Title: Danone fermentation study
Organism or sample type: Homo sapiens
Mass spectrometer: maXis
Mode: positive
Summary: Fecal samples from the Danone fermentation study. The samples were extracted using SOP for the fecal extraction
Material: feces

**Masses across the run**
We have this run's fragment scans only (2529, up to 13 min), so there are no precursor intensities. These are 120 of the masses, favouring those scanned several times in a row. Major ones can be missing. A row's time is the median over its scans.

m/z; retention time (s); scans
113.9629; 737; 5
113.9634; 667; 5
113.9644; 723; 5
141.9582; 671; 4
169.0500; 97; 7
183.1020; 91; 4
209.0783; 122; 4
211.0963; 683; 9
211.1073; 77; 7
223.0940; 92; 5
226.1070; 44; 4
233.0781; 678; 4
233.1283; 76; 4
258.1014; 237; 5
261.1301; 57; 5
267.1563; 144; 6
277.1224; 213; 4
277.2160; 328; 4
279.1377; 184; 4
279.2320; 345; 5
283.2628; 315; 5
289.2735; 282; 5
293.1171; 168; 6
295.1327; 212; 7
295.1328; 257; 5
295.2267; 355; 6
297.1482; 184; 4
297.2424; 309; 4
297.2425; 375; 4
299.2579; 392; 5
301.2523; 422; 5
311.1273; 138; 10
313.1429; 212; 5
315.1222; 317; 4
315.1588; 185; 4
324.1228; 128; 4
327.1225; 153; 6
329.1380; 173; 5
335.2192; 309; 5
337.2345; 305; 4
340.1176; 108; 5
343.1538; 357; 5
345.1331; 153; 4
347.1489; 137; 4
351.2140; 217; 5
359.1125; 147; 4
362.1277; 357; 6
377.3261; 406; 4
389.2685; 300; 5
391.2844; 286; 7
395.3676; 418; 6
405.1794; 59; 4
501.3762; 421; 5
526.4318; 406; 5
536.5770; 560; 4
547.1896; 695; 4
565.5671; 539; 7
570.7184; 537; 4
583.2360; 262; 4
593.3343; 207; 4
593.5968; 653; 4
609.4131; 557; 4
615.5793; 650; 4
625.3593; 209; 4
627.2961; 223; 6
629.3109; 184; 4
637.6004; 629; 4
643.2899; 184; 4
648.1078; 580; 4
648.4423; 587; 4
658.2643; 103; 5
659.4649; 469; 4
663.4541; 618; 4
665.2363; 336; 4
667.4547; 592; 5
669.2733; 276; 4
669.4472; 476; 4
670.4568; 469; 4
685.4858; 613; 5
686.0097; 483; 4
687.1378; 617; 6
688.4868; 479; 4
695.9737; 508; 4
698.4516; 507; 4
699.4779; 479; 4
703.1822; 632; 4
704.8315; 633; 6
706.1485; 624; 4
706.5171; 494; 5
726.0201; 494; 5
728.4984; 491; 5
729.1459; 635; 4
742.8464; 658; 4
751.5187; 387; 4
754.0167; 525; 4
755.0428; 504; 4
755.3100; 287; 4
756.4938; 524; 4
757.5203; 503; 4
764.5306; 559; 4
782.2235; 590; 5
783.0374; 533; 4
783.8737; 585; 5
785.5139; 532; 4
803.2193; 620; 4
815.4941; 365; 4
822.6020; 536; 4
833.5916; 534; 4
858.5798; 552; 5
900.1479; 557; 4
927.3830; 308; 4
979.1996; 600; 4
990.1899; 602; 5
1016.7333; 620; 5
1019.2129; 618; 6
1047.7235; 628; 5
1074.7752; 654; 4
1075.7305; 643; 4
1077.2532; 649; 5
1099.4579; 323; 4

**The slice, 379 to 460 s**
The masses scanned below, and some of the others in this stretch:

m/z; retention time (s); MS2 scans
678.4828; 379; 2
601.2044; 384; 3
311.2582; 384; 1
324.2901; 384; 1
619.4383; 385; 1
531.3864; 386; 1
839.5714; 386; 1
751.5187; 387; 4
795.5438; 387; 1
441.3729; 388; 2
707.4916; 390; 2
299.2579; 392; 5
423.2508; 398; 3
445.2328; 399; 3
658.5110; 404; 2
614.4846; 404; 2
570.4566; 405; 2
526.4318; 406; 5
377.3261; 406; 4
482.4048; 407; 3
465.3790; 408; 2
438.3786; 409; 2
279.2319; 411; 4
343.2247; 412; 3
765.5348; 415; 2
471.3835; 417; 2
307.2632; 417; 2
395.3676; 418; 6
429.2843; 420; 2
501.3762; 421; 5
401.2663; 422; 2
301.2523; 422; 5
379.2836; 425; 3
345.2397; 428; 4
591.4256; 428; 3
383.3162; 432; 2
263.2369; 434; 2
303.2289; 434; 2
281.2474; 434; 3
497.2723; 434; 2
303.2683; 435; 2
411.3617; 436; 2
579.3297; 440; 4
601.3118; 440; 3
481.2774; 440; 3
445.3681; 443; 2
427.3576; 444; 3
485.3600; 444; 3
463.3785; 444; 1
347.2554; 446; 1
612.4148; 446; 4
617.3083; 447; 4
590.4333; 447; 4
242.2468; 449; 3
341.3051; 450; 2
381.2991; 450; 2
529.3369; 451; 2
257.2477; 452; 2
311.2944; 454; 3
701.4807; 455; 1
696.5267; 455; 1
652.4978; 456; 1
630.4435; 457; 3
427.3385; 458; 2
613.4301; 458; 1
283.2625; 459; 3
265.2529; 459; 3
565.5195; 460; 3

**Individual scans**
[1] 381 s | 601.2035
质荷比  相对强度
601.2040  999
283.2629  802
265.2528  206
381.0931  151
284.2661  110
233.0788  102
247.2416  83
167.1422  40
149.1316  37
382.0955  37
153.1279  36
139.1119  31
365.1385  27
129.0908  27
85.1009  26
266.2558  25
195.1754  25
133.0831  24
Best ion formula, uncertain: C32H34NaO10+. A better scan would help confirm this.

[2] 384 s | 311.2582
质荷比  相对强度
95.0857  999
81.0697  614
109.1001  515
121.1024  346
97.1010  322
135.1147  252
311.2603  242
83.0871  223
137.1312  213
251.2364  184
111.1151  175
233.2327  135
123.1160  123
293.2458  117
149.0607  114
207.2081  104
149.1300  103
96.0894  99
Composition C19H35O3+; not identified further. A better scan would help confirm this.
Peak formulas, by exact mass:
  311.2603 C19H35O3+ precursor
  293.2458 C19H33O2+
  251.2364 C17H31O+
  123.1160 C9H15+
  109.1001 C8H13+
  97.1010 C7H13+
  95.0857 C7H11+
  81.0697 C6H9+

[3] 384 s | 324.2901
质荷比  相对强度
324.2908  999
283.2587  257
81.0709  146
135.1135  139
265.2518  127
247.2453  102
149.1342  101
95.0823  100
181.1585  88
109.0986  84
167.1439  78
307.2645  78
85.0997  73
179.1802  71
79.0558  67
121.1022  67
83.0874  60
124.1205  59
Composition C20H38NO2+; not identified further.

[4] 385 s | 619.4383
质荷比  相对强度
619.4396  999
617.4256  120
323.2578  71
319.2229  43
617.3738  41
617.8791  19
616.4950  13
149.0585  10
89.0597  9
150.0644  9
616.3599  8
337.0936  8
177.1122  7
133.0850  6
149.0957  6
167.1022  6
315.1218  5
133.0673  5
Best ion formula, uncertain: C31H64NaO10+. This ion alone may not settle the call.

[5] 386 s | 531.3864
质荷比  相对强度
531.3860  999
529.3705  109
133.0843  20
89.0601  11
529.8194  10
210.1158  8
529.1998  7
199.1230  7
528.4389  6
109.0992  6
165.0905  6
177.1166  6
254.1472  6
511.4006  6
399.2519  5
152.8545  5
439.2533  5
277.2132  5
Best ion formula, uncertain: C27H56NaO8+. This ion alone may not settle the call.

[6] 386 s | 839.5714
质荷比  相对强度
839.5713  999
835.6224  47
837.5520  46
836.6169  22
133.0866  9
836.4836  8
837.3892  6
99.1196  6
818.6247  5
Best ion formula, uncertain: C41H84NaO15+. This ion alone may not settle the call.

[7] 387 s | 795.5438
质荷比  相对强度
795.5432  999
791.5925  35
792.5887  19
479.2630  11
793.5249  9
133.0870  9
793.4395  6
Composition C39H80NaO14+; not identified further. This ion alone may not settle the call.

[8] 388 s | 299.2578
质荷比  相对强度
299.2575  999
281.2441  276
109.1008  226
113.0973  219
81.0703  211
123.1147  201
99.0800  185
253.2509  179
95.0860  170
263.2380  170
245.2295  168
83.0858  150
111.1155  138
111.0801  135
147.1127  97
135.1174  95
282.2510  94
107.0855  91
Composition C18H35O3+; not identified further.

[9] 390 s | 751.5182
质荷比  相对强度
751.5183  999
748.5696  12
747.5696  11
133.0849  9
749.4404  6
Best ion formula, uncertain: C37H76NaO13+. This ion alone may not settle the call.

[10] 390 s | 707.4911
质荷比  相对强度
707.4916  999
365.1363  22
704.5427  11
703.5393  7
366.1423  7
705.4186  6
Best ion formula, uncertain: C35H72NaO12+. This ion alone may not settle the call.

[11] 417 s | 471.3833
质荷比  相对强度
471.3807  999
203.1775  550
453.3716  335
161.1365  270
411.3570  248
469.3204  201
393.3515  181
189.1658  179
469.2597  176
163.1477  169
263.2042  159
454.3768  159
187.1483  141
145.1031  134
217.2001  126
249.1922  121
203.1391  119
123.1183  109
Composition C31H51O3+; not identified further.

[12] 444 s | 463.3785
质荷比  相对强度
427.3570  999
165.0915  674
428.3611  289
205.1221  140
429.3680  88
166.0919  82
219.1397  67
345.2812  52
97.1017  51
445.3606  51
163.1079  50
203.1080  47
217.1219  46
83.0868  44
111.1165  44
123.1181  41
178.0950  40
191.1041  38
Best ion formula, uncertain: C29H51O4+. A better scan would help confirm this.
Peak formulas, by exact mass:
  427.3570 C29H47O2+
  217.1219 C14H17O2+
  205.1221 C13H17O2+
  165.0915 C10H13O2+
  111.1165 C8H15+
  97.1017 C7H13+

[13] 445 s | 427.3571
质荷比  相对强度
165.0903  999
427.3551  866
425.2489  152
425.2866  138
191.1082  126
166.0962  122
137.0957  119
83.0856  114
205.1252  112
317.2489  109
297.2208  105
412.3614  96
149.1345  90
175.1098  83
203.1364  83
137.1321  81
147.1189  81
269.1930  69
Ion C29H47O2+, likely [M+H]+ of C29H46O2; structure open. Likely class: Prenol lipids.
Candidates for C29H46O2 [M+H]+, with the chance of each:
  0.32 CC(C)=CCCC(C)=CCCC(C)CCCC1(C)CCc2c(C)c(O)c(C)c(C)c2O1
  0.07 C=CC(C(C)CCC=C(C)CCCC(C)C)C1(C)CCc2c(C)c(O)c(C)c(C)c2O1
  0.06 Cc1c(C)c2c(c(C)c1O)CCC(C)(CCCC(C)CC=CC(C)C=CCC(C)C)O2
  0.03 CC(C)=CCCC(C)CCCC(C)=CCCC1(C)CCc2c(C)c(O)c(C)c(C)c2O1 (in silico)
  0.52 something else
Peak formulas, by exact mass:
  427.3551 C29H47O2+ precursor
  317.2489 C21H33O2+
  297.2208 C21H29O+
  165.0903 C10H13O2+
  137.1321 C10H17+
  137.0957 C9H13O+
  83.0856 C6H11+

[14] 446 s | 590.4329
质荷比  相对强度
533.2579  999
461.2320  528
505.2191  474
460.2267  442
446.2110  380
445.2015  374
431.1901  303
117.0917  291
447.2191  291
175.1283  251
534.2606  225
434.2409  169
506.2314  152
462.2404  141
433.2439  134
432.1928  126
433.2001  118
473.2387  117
Low-mass fragments fit 117.0917 C6H13O2+.

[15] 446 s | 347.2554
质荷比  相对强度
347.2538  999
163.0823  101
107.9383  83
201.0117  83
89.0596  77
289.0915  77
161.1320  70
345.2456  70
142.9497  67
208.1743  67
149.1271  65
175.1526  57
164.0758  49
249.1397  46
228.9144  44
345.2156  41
Best ion formula, uncertain: C20H36NaO3+. This ion alone may not settle the call.

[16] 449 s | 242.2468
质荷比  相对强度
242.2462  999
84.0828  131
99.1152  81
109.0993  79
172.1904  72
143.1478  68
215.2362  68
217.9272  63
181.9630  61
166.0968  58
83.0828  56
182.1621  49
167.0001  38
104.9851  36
Best ion formula, uncertain: C15H32NO+. A better scan would help confirm this.

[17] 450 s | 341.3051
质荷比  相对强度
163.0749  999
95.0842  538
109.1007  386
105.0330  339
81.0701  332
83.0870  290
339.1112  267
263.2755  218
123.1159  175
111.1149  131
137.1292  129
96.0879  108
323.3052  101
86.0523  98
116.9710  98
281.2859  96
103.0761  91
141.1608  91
Composition C21H41O3+; not identified further. A better scan would help confirm this.

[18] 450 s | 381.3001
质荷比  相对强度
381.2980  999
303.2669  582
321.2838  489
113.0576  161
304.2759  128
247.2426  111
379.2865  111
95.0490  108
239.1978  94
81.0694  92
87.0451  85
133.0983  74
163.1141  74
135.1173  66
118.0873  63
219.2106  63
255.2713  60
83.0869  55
Ion C23H41O4+, likely [M+H]+ of C23H40O4; structure open.

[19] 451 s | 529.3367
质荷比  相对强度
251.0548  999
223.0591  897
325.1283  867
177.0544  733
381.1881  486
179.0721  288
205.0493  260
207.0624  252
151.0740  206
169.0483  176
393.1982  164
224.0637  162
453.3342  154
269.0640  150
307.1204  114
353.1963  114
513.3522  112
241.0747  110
Best ion formula, uncertain: C28H49O9+.

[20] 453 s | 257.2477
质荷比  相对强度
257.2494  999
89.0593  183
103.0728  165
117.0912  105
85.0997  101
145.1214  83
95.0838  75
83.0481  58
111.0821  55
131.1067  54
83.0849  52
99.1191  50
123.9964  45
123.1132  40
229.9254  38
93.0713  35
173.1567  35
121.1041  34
Low-mass fragments fit 131.1067 C7H15O2+, 117.0912 C6H13O2+, 89.0593 C4H9O2+, 83.0849 C6H11+.

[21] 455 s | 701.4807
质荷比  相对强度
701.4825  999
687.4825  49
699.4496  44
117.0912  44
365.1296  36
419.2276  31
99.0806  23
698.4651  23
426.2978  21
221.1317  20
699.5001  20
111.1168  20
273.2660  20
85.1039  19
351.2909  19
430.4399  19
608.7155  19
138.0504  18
Best ion formula, uncertain: C36H70NaO11+. A better scan would help confirm this.

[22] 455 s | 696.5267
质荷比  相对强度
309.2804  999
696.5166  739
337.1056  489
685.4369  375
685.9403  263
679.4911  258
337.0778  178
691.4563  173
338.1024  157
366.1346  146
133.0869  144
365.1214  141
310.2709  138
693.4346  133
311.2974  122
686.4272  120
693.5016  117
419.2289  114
Best ion formula, uncertain: C36H74NO11+. A better scan would help confirm this.

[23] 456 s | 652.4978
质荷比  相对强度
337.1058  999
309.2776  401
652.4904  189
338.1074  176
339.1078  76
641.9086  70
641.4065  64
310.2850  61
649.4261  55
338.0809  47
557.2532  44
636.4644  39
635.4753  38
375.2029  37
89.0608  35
Composition C34H70NO10+; not identified further.

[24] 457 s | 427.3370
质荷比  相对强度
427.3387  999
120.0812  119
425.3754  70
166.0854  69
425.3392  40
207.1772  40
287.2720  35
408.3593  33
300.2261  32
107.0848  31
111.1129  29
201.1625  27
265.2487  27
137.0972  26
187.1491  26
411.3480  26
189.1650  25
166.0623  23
Low-mass fragments fit 120.0812 C8H10N+, 107.0848 C8H11+.

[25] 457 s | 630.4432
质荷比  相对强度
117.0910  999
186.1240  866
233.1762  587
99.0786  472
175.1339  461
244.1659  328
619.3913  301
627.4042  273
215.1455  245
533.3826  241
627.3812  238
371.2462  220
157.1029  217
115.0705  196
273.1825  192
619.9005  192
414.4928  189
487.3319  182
Low-mass fragments fit 117.0910 C6H13O2+.

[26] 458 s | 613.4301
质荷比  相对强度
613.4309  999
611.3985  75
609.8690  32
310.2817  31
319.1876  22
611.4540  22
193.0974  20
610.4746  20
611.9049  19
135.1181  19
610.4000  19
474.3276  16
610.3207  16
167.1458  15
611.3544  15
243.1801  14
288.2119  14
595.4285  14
Best ion formula, uncertain: C32H62NaO9+. This ion alone may not settle the call.

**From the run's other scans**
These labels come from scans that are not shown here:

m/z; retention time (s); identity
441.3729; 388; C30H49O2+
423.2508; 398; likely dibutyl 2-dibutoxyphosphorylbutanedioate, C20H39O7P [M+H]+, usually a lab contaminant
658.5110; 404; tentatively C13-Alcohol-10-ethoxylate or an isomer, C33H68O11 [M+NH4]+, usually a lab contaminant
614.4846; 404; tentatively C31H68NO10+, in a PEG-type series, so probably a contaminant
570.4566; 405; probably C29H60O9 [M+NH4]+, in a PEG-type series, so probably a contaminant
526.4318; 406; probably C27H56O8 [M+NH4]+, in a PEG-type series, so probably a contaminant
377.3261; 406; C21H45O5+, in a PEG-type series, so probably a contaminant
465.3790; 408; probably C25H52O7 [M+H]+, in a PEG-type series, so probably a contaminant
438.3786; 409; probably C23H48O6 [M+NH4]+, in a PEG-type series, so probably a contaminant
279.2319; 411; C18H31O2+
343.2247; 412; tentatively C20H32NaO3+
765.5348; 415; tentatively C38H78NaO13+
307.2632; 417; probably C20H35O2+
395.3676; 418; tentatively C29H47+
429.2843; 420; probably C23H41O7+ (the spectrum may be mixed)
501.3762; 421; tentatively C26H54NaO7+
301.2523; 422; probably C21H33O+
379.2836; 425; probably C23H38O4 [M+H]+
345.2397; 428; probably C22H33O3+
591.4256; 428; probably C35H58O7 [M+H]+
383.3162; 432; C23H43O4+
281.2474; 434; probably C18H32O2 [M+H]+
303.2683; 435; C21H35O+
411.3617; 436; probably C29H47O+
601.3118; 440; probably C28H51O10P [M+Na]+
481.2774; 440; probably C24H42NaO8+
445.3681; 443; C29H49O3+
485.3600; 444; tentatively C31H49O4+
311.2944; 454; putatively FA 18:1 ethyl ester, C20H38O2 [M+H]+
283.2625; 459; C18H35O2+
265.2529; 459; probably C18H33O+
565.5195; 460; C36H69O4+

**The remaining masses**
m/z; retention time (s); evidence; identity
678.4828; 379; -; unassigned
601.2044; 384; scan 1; tentatively C32H34NaO10+
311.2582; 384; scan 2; probably C19H35O3+
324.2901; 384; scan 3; probably C20H38NO2+
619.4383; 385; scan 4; tentatively C31H64NaO10+
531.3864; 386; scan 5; tentatively C27H56NaO8+
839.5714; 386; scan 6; tentatively C41H84NaO15+
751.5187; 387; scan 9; tentatively C37H76NaO13+
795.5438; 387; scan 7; probably C39H80NaO14+
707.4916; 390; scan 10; tentatively C35H72NaO12+
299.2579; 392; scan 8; probably C18H35O3+
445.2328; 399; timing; probably [M+Na]+ of the molecule that gives 423.2508 (likely dibutyl 2-dibutoxyphosphorylbutanedioate), usually a lab contaminant
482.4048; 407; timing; probably [M+NH4]+ of the molecule that gives 465.3790 (C25H52O7), in a PEG-type series, so probably a contaminant
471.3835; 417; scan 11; probably C31H51O3+
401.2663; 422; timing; probably [M+Na]+ of the molecule that gives 379.2836 (C23H38O4)
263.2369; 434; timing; probably [M+H-H2O]+ of the molecule that gives 281.2474 (C18H32O2)
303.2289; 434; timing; probably [M+Na]+ of the molecule that gives 281.2474 (C18H32O2)
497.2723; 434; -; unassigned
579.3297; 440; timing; probably [M+H]+ of the molecule that gives 601.3118 (C28H51O10P)
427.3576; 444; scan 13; probably C29H46O2 [M+H]+
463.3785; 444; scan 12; tentatively C29H51O4+
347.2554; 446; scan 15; tentatively C20H36NaO3+
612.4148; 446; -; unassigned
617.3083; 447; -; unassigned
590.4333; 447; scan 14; unassigned
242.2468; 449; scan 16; tentatively C15H32NO+
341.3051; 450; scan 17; probably C21H41O3+
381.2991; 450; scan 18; probably C23H40O4 [M+H]+
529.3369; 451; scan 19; tentatively C28H49O9+
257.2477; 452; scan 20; unassigned
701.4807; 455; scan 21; tentatively C36H70NaO11+
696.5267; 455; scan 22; tentatively C36H74NO11+
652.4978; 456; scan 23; probably C34H70NO10+
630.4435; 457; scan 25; unassigned
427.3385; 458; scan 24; unassigned
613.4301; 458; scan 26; tentatively C32H62NaO9+

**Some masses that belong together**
- At 398 s, 2 masses probably come from one molecule, likely dibutyl 2-dibutoxyphosphorylbutanedioate (C20H39O7P), usually a lab contaminant: 423.2508 [M+H]+ and 445.2328 [M+Na]+.
- At 408 s, 2 masses probably come from one molecule, C25H52O7, in a PEG-type series, so probably a contaminant: 465.3790 [M+H]+ and 482.4048 [M+NH4]+.
- At 425 s, 2 masses probably come from one molecule, C23H38O4: 379.2836 [M+H]+ and 401.2663 [M+Na]+.
- At 434 s, 3 masses probably come from one molecule, C18H32O2: 281.2474 [M+H]+, 303.2289 [M+Na]+ and 263.2369 [M+H-H2O]+.
- At 440 s, 2 masses probably come from one molecule, C28H51O10P: 601.3118 [M+Na]+ and 579.3297 [M+H]+.